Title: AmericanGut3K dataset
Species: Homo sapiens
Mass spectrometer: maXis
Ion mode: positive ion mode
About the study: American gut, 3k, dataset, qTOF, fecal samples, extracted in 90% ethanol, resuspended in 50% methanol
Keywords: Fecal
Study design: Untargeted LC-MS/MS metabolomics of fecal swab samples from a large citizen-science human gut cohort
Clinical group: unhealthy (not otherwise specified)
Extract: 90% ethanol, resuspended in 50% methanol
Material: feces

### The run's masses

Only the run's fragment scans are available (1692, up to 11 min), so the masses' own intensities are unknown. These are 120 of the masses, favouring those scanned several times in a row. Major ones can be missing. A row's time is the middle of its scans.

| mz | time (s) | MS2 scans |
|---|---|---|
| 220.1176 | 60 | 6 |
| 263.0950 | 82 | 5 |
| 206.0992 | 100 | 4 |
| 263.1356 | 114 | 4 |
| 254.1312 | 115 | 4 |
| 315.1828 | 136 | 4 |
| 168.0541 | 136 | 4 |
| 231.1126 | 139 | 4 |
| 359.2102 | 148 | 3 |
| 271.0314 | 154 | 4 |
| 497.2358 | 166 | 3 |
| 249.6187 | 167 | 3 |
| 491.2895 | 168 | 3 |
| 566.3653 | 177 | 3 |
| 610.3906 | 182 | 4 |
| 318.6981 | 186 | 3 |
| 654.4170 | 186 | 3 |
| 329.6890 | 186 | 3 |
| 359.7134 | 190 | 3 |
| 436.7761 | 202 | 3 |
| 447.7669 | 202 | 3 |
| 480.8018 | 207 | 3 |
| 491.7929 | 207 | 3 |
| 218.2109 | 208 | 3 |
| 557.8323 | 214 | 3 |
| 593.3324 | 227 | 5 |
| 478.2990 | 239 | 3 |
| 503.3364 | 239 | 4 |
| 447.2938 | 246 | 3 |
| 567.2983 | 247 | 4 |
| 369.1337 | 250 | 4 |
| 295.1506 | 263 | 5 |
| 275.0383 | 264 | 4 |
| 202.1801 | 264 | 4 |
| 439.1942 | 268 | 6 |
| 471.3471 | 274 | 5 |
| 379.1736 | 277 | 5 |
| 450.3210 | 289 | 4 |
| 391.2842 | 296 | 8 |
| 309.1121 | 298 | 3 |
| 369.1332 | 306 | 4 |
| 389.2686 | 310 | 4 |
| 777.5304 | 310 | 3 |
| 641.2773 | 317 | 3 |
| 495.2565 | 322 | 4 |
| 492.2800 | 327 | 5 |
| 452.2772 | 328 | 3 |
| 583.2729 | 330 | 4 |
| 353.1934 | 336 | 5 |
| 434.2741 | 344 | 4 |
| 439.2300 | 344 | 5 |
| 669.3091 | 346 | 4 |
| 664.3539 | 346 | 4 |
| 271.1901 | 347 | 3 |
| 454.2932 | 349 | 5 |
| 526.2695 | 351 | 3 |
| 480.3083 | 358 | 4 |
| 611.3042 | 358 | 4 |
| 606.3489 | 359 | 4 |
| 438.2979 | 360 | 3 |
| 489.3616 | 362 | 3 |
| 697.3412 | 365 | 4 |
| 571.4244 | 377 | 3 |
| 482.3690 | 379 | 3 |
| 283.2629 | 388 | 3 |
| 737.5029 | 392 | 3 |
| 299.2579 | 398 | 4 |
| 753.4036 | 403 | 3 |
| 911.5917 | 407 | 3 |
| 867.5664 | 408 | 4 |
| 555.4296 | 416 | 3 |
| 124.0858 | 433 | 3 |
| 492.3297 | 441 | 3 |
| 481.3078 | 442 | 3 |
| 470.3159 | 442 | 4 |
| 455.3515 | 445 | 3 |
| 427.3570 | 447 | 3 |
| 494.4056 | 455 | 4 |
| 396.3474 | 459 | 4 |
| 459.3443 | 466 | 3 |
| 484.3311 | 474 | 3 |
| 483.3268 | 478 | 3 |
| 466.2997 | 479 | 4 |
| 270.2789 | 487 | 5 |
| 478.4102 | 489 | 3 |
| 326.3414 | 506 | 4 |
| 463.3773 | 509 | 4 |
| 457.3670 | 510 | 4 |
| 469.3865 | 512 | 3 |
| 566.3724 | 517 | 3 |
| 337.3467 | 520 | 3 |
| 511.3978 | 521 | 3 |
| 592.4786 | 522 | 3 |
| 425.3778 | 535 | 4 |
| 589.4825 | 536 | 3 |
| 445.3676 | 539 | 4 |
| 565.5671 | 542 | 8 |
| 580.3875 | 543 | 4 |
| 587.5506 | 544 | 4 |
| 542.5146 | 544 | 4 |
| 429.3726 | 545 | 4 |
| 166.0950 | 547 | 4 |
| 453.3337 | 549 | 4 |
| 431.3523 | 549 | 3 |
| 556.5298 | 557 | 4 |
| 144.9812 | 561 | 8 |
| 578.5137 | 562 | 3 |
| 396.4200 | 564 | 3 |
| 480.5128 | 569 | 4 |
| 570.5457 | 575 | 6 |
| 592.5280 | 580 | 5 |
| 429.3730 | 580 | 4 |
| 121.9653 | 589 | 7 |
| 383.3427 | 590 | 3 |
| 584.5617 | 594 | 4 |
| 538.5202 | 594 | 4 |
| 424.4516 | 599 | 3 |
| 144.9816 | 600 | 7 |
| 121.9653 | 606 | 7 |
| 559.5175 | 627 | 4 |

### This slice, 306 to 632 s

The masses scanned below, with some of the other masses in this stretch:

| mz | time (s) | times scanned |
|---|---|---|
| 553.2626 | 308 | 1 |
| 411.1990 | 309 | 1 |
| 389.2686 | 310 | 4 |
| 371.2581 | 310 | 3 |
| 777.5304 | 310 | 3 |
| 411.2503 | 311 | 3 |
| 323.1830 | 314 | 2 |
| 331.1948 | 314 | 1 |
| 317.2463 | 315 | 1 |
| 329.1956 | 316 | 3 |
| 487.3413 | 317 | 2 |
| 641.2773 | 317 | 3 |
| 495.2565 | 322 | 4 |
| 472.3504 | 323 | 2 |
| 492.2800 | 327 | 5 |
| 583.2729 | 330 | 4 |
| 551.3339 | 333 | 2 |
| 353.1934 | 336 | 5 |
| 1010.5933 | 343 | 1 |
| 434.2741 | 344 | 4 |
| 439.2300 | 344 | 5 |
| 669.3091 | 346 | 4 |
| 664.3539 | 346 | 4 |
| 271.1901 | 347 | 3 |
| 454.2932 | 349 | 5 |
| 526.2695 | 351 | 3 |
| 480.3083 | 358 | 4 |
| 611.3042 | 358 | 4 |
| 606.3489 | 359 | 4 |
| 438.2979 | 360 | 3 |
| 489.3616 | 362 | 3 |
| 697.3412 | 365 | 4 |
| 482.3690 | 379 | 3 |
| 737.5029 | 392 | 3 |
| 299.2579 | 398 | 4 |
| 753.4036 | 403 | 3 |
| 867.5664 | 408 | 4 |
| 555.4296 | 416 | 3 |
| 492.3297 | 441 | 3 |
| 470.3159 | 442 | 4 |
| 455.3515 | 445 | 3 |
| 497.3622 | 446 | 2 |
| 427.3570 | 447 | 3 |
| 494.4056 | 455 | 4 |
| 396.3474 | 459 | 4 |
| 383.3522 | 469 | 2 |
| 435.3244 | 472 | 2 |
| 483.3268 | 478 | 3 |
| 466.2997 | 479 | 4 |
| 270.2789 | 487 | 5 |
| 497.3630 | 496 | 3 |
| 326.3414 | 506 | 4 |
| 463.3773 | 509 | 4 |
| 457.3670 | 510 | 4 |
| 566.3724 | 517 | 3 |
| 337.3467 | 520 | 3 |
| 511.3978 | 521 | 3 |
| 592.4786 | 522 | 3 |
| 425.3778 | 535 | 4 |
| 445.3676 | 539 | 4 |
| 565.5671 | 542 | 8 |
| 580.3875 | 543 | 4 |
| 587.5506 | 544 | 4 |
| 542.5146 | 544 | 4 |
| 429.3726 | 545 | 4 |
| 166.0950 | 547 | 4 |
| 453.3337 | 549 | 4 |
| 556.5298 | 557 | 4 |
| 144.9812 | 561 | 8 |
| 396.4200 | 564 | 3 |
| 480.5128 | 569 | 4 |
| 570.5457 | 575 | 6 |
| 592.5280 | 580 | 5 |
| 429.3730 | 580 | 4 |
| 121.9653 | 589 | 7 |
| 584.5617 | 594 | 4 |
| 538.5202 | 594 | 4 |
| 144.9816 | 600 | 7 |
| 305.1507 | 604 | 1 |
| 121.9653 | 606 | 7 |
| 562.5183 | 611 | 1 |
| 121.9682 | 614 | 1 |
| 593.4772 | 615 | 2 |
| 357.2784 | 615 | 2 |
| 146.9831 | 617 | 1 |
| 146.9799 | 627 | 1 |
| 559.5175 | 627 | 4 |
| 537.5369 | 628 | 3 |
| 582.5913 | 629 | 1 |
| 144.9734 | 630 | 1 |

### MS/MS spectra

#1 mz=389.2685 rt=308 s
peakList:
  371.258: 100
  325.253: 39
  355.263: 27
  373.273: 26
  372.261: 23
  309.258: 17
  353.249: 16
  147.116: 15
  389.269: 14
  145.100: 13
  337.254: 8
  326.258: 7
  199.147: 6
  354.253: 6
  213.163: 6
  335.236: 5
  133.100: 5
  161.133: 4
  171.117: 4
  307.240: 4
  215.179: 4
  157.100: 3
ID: Ion formula C24H37O4+; adduct and structure open.

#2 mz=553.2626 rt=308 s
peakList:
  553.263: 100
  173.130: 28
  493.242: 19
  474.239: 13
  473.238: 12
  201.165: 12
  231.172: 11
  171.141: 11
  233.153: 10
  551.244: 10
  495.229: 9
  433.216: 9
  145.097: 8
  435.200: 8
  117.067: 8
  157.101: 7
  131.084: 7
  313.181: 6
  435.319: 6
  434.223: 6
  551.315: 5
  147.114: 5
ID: By mass alone: 157.101 C12H13+, 145.097 C6H13N2O2+. No confident formula. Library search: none.

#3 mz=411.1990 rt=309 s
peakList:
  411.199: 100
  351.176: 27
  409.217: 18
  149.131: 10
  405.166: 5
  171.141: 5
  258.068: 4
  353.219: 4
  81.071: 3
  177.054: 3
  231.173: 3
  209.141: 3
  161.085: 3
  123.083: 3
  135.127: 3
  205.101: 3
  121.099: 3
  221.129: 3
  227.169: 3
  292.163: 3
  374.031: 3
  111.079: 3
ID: Tentative composition C19H32NaO8+.

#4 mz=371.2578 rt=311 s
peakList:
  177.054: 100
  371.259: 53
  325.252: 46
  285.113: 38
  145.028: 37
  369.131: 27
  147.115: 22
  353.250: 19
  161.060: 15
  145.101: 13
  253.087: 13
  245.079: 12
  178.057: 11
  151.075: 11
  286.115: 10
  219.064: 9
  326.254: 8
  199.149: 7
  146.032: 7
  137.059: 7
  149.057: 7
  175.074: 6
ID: Losses from the precursor: CH2O2 to 325.252. No confident formula. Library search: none.

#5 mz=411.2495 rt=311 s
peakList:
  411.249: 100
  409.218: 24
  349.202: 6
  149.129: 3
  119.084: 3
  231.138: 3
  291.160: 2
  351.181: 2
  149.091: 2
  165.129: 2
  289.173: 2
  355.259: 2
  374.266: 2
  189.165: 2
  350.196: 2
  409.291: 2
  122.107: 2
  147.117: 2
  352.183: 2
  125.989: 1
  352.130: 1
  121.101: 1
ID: Tentative composition C24H36NaO4+. A better scan would help confirm this.

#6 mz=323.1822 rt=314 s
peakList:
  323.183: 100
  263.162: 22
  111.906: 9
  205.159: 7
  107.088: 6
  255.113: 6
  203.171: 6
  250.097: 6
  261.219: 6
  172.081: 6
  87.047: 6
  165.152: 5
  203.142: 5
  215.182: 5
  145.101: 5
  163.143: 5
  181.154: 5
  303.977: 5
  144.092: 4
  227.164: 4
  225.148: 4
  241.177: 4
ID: Tentative composition C16H28NaO5+.

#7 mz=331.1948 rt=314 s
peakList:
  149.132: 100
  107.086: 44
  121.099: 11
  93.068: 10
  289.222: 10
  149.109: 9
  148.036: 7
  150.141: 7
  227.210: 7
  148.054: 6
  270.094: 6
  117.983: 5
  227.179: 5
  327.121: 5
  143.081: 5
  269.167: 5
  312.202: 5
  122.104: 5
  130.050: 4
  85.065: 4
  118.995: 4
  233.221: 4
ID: Tentative composition C17H31O4S+. A better scan would help confirm this. Confidence 0.61.
Peaks: 227.179: C17H23+; 149.132: C11H17+ loss of C6H14O4S; 107.086: C8H11+; 85.065: C5H9O+

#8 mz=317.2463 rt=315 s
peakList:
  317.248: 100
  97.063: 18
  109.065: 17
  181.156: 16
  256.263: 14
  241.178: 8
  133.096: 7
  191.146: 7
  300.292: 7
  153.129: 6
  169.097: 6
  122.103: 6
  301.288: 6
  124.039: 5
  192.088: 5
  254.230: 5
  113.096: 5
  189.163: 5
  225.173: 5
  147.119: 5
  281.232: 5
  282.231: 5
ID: By mass alone: 113.096 C7H13O+, 109.065 C7H9O+. No confident formula. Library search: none.

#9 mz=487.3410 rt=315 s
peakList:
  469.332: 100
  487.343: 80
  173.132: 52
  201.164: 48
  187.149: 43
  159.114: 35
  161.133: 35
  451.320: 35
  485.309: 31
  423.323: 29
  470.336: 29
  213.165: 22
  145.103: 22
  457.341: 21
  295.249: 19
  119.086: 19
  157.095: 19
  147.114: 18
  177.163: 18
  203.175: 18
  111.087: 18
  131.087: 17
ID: Losses from the precursor: 2 H2O to 451.320, CH2O2 + H2O to 423.323. By mass alone: 173.132 C13H17+. No confident formula. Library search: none.

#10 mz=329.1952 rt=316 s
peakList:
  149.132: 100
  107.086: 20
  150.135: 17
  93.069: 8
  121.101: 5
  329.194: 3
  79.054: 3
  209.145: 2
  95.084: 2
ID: Ion C17H29O6+, likely [M+H]+ of C17H28O6; structure open. Confidence 0.89. Likely class: Carboxylic acids and derivatives.
Peaks: 329.194: precursor; 149.132: C11H17+ loss of C6H12O6; 121.101: C9H13+; 107.086: C8H11+; 93.069: C7H9+

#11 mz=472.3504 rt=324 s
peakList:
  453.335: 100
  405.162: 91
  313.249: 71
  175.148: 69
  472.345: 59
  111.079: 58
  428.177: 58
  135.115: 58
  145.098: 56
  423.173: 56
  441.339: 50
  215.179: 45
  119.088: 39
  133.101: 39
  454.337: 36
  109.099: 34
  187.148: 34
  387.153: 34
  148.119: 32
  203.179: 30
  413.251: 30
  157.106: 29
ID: By mass alone: 133.101 C10H13+. No confident formula. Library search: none.

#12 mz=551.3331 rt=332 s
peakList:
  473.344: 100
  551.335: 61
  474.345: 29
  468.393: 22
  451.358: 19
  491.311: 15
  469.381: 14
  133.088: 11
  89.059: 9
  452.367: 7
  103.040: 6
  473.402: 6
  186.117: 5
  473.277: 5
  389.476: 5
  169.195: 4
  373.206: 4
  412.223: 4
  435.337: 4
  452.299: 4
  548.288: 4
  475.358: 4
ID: Losses from the precursor: C2H4O2 to 491.311. By mass alone: 89.059 C4H9O2+. No confident formula. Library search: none.

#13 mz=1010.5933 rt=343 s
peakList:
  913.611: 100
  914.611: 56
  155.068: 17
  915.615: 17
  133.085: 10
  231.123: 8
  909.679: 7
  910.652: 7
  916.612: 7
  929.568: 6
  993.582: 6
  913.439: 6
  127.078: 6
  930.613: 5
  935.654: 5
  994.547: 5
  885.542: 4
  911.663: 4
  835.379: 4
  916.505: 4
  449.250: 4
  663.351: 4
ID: Tentative composition C46H94NO18P2+. Another ion of the same compound would help confirm this.

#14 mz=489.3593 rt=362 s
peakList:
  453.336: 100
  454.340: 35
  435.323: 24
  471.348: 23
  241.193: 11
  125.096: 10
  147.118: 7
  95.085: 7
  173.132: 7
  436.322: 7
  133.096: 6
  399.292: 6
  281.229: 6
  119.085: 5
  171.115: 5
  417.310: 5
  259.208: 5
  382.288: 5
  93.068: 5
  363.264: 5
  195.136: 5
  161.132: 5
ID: Tentative composition C30H49O5+. Another ion of the same compound would help confirm this. Confidence 0.51.
Peaks: 453.336: C30H45O3+ loss of 2 H2O; 435.323: C30H43O2+ loss of 3 H2O; 173.132: C13H17+; 161.132: C12H17+; 125.096: C8H13O+; 119.085: C9H11+; 95.085: C7H11+

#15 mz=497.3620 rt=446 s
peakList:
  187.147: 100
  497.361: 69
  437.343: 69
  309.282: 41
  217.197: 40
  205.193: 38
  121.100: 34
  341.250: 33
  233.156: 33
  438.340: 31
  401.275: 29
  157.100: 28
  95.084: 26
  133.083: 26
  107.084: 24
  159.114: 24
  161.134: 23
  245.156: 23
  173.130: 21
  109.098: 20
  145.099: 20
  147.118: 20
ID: Ion formula C32H49O4+; adduct and structure open.

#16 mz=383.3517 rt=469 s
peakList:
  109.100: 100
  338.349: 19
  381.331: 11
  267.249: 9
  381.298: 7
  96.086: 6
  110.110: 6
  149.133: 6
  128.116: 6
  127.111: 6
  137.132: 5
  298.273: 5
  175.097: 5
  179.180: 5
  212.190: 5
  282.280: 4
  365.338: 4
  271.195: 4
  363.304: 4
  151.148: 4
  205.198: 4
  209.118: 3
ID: Ion formula C24H47O3+; adduct and structure open. Confidence 0.95.
Peaks: 179.180: C13H23+; 149.133: C11H17+; 137.132: C10H17+; 127.111: C8H15O+; 109.100: C8H13+

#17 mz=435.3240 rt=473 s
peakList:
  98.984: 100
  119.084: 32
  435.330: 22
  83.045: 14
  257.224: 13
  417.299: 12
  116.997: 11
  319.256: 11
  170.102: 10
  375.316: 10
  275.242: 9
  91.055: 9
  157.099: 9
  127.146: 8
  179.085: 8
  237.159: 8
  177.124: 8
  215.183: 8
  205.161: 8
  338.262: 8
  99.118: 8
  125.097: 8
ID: Tentative composition C28H44NaO2+. Another ion of the same compound would help confirm this. Confidence 0.79.
Peaks: 179.085: C14H11+; 177.124: C10H18NaO+; 119.084: C9H11+; 83.045: C3H8NaO+

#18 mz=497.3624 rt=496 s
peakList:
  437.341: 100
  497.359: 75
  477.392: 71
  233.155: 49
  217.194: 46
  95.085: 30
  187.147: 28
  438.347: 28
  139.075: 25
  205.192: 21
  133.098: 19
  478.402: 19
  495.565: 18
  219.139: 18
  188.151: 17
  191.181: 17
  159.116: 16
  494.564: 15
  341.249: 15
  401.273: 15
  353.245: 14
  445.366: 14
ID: Tentative composition C32H49O4+.

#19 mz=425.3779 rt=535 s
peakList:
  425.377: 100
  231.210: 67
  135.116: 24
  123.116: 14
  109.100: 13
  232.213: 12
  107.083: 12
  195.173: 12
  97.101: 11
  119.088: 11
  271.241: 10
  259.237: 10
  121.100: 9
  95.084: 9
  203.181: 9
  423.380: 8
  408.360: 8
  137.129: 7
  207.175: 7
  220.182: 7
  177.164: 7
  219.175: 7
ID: Ion formula C30H49O+; adduct and structure open. Confidence 1.00. Likely class: Prenol lipids.
Ranked candidates: Betulin, C=C(C)C1CCC2(CO)CCC3(C)C(CCC4C5(C)CCC(O)C(C)(C)C5CCC43C)C12 as [M+H-H2O]+: 0.10; C=C(C)C1CCC2(C)CCC3(C)C(CCC4C5(C)CC=C(O)C(C)(C)C5CCC43C)C12 as [M+H]+: 0.08; Lupenone, C=C(C)C1CCC2(C)CCC3(C)C(CCC4C5(C)CCC(=O)C(C)(C)C5CCC43C)C12 as [M+H]+: 0.08; CC1(C)CCC23CCC4(C)C(CCC5C6(C)C=CCC(C)(C)C6CCC54C)C2C1OC3 as [M+H]+: 0.07; none of these: 0.67
Peaks: 425.377: precursor; 271.241: C20H31+ loss of C10H18O; 231.210: C17H27+ loss of C13H22O; 220.182: C15H24O+•; 195.173: C13H23O+; 135.116: C10H15+; 123.116: C9H15+; 121.100: C9H13+; 109.100: C8H13+; 97.101: C7H13+

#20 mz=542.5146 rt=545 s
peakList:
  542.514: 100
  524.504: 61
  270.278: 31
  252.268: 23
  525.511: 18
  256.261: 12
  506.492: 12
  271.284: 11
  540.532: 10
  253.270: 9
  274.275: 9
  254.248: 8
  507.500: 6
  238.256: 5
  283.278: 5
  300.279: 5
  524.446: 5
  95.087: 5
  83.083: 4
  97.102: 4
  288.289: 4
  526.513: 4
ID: Ion C33H68NO4+, likely [M+H]+ of C33H67NO4; structure open. Confidence 0.95. Likely class: Sphingolipids.
Peaks: 542.514: precursor; 524.504: C33H66NO3+ loss of H2O; 506.492: C33H64NO2+ loss of 2 H2O; 288.289: C17H38NO2+; 270.278: C17H36NO+; 256.261: C16H34NO+; 252.268: C17H34N+

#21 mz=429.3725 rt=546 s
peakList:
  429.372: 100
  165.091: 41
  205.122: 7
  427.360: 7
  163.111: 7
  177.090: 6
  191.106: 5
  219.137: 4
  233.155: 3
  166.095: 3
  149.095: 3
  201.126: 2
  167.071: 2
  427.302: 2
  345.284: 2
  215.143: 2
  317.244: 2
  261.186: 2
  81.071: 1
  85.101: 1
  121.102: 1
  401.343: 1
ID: Ion formula C29H49O2+; adduct and structure open. Confidence 0.99. Likely class: Prenol lipids.
Ranked candidates: Cc1c(C)c2c(c(C)c1O)C=CC(C)(CCCC(C)CCCC(C)CCCC(C)C)O2 as [M+H]+: 0.12; Tocopherylquinone, CC1=C(C)C(=O)C(CCC(C)(O)CCCC(C)CCCC(C)CCCC(C)C)=C(C)C1=O as [M+H-H2O]+: 0.09; Cc1c(C)c2c(c(C)c1O)CCC(C)(CCCC(C)CCCC(C)CCCC(C)(C)O)O2 as [M+H-H2O]+: 0.04; 13-hydroxy-alpha-tocopherol, Cc1c(C)c2c(c(C)c1O)CCC(C)(CCCC(C)CCCC(C)CCCC(C)CO)O2 as [M+H-H2O]+: 0.03; none of these: 0.72
Peaks: 429.372: precursor; 219.137: C14H19O2+; 205.122: C13H17O2+; 201.126: C14H17O+; 191.106: C12H15O2+; 177.090: C11H13O2+; 165.091: C10H13O2+; 163.111: C11H15O+; 149.095: C10H13O+

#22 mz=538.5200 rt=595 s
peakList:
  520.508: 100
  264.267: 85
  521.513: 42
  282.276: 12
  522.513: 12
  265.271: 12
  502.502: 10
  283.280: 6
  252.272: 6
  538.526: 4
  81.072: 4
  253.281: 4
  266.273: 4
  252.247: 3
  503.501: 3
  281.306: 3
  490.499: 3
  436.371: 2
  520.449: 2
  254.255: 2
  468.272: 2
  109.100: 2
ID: Cer 18:1;O2/16:0, C34H67NO3, [M+H]+; ceramide by its class-specific fragments.
Peaks: 520.508: C34H66NO2+ loss of H2O; 264.267: C18H34N+

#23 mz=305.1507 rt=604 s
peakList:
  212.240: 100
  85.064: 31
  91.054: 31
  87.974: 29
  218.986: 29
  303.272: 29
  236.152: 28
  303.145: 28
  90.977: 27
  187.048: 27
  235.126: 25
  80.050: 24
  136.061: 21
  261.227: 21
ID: By mass alone: 91.054 C7H7+. No confident formula. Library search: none.

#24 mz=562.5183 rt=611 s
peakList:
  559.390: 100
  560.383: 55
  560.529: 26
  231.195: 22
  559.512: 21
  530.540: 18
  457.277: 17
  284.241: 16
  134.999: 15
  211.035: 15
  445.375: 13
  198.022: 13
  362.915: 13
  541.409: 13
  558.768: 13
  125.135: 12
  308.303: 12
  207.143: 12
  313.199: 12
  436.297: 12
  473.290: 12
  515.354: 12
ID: Ion formula C36H68NO3+; adduct and structure open. A better scan would help confirm this. Some main peaks are unassigned, so the spectrum may be mixed.

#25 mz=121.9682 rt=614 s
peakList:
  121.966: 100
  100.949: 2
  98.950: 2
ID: Likely inorganic or metal-containing ion. A better scan would help confirm this. Confidence 0.78.

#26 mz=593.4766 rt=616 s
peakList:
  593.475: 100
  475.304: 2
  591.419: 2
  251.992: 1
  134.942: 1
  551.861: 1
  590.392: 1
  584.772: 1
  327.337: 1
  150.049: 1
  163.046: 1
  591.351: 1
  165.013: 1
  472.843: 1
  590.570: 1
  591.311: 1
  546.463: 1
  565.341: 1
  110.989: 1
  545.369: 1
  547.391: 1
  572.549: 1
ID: Tentative composition C36H65O6+. A better scan would help confirm this.

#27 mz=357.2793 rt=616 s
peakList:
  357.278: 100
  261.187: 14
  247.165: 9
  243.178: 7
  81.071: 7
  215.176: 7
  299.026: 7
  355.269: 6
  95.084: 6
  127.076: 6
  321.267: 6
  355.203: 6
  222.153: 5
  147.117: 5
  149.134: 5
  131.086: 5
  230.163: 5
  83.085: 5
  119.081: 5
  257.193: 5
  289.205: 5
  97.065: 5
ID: Ion formula C24H37O2+; adduct and structure open. A better scan would help confirm this.

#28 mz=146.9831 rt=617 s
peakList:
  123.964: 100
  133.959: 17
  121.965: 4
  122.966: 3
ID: Likely inorganic or metal-containing ion. Confidence 0.80.

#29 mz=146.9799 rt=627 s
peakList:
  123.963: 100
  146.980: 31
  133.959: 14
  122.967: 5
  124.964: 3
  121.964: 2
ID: Likely inorganic or metal-containing ion. Confidence 0.80.

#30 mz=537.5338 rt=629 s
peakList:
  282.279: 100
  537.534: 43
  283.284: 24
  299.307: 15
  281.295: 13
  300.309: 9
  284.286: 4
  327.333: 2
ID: Ion C34H69N2O2+, likely [M+H]+ of C34H68N2O2; structure open. A better scan would help confirm this. Confidence 0.93.
Ranked candidates for C34H68N2O2 [M+H]+: N-[2-(hexadecanoylamino)ethyl]hexadecanamide, CCCCCCCCCCCCCCCC(=O)NCCNC(=O)CCCCCCCCCCCCCCC: 0.45; none of these: 0.55
Peaks: 537.534: precursor; 282.279: C18H36NO+

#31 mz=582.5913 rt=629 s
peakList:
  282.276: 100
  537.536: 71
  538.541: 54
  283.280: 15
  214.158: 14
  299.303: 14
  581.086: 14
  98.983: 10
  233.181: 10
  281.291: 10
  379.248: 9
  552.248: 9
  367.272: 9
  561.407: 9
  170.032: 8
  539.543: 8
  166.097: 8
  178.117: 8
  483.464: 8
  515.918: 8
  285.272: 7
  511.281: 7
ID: Tentative composition C36H76N3O2+. A better scan would help confirm this.

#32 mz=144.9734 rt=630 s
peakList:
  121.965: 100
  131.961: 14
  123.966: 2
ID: Likely inorganic or metal-containing ion. Confidence 0.80.

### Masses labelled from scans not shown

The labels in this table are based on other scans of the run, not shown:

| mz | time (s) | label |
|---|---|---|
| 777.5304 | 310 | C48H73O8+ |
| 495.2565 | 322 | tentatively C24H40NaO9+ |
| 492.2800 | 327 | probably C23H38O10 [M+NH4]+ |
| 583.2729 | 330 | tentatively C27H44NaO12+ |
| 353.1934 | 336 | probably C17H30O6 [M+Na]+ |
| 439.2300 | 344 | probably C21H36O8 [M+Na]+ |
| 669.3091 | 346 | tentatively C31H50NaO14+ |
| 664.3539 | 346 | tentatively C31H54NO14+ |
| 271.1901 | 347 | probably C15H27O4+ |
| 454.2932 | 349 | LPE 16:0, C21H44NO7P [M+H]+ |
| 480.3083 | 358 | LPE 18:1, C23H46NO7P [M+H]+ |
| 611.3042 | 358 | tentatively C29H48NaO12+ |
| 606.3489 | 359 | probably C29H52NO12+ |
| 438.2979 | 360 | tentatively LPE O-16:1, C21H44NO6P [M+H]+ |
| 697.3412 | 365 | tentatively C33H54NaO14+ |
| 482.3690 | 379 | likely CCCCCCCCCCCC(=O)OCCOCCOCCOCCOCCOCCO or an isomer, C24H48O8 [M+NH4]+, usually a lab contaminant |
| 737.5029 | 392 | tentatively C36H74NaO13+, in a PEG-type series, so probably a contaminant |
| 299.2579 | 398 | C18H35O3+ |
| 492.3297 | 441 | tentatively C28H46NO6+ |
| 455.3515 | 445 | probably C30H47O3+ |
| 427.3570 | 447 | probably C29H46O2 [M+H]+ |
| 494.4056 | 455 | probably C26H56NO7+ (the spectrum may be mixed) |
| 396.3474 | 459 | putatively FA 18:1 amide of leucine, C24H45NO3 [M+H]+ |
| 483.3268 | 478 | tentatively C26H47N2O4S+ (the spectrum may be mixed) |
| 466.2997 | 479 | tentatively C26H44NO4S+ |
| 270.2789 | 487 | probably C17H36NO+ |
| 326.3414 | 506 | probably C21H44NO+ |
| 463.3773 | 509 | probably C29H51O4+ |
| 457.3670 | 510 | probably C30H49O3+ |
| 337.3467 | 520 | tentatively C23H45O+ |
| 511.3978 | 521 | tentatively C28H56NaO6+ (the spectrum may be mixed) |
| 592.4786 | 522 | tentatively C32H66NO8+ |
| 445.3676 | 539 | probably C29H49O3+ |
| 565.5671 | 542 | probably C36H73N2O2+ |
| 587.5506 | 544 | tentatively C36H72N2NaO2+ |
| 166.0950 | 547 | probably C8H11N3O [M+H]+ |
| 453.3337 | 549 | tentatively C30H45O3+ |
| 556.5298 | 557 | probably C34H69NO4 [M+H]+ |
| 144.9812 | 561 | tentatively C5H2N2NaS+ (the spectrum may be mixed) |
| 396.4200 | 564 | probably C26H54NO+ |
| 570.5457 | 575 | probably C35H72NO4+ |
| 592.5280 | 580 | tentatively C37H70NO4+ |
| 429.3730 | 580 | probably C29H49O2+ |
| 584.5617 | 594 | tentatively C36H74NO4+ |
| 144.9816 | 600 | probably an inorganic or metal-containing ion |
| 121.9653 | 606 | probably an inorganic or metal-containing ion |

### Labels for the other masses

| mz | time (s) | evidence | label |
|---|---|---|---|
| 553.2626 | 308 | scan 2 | not assigned |
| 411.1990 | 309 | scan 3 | tentatively C19H32NaO8+ |
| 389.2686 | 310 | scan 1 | probably C24H37O4+ |
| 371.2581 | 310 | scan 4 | not assigned |
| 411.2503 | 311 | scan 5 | tentatively C24H36NaO4+ |
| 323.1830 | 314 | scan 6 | tentatively C16H28NaO5+ |
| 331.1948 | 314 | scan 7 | tentatively C17H31O4S+ |
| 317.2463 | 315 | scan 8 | not assigned |
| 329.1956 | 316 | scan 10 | probably C17H28O6 [M+H]+ |
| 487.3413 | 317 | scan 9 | not assigned |
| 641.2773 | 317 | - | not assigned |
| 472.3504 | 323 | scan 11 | not assigned |
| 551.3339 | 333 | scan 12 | not assigned |
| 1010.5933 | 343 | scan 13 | tentatively C46H94NO18P2+ |
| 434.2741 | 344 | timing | probably [M+NH4]+ of the molecule that gives 439.2300 (C21H36O8) |
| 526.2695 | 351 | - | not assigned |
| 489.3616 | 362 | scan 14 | tentatively C30H49O5+ |
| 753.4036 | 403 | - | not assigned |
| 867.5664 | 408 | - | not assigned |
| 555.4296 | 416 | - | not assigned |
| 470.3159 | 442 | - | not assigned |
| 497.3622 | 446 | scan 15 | probably C32H49O4+ |
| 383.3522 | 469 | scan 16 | C24H47O3+ |
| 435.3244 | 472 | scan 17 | tentatively C28H44NaO2+ |
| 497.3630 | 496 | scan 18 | tentatively C32H49O4+ |
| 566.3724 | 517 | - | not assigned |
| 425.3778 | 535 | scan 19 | C30H49O+ |
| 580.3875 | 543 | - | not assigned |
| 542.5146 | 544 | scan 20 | probably C33H67NO4 [M+H]+ |
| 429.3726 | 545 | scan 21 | C29H49O2+ |
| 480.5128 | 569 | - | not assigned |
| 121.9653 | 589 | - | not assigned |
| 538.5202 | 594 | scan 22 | Cer 18:1;O2/16:0, C34H67NO3 [M+H]+ |
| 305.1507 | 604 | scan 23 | not assigned |
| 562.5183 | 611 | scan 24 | probably C36H68NO3+ (the spectrum may be mixed) |
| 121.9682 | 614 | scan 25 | probably an inorganic or metal-containing ion |
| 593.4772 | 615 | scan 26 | tentatively C36H65O6+ |
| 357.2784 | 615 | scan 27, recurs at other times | probably C24H37O2+ (perhaps background, or a peak's tail) |
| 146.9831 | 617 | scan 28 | probably an inorganic or metal-containing ion |
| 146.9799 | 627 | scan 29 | probably an inorganic or metal-containing ion |
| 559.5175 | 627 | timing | probably [M+Na]+ of the molecule that gives 537.5369 (C34H68N2O2) |
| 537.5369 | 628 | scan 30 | probably C34H68N2O2 [M+H]+ |
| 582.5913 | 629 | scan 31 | tentatively C36H76N3O2+ |
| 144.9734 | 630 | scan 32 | probably an inorganic or metal-containing ion |

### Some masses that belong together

- At 344 s, 2 masses probably come from one molecule, C21H36O8: 439.2300 [M+Na]+ and 434.2741 [M+NH4]+.
- At 628 s, 2 masses probably come from one molecule, C34H68N2O2: 537.5369 [M+H]+ and 559.5175 [M+Na]+.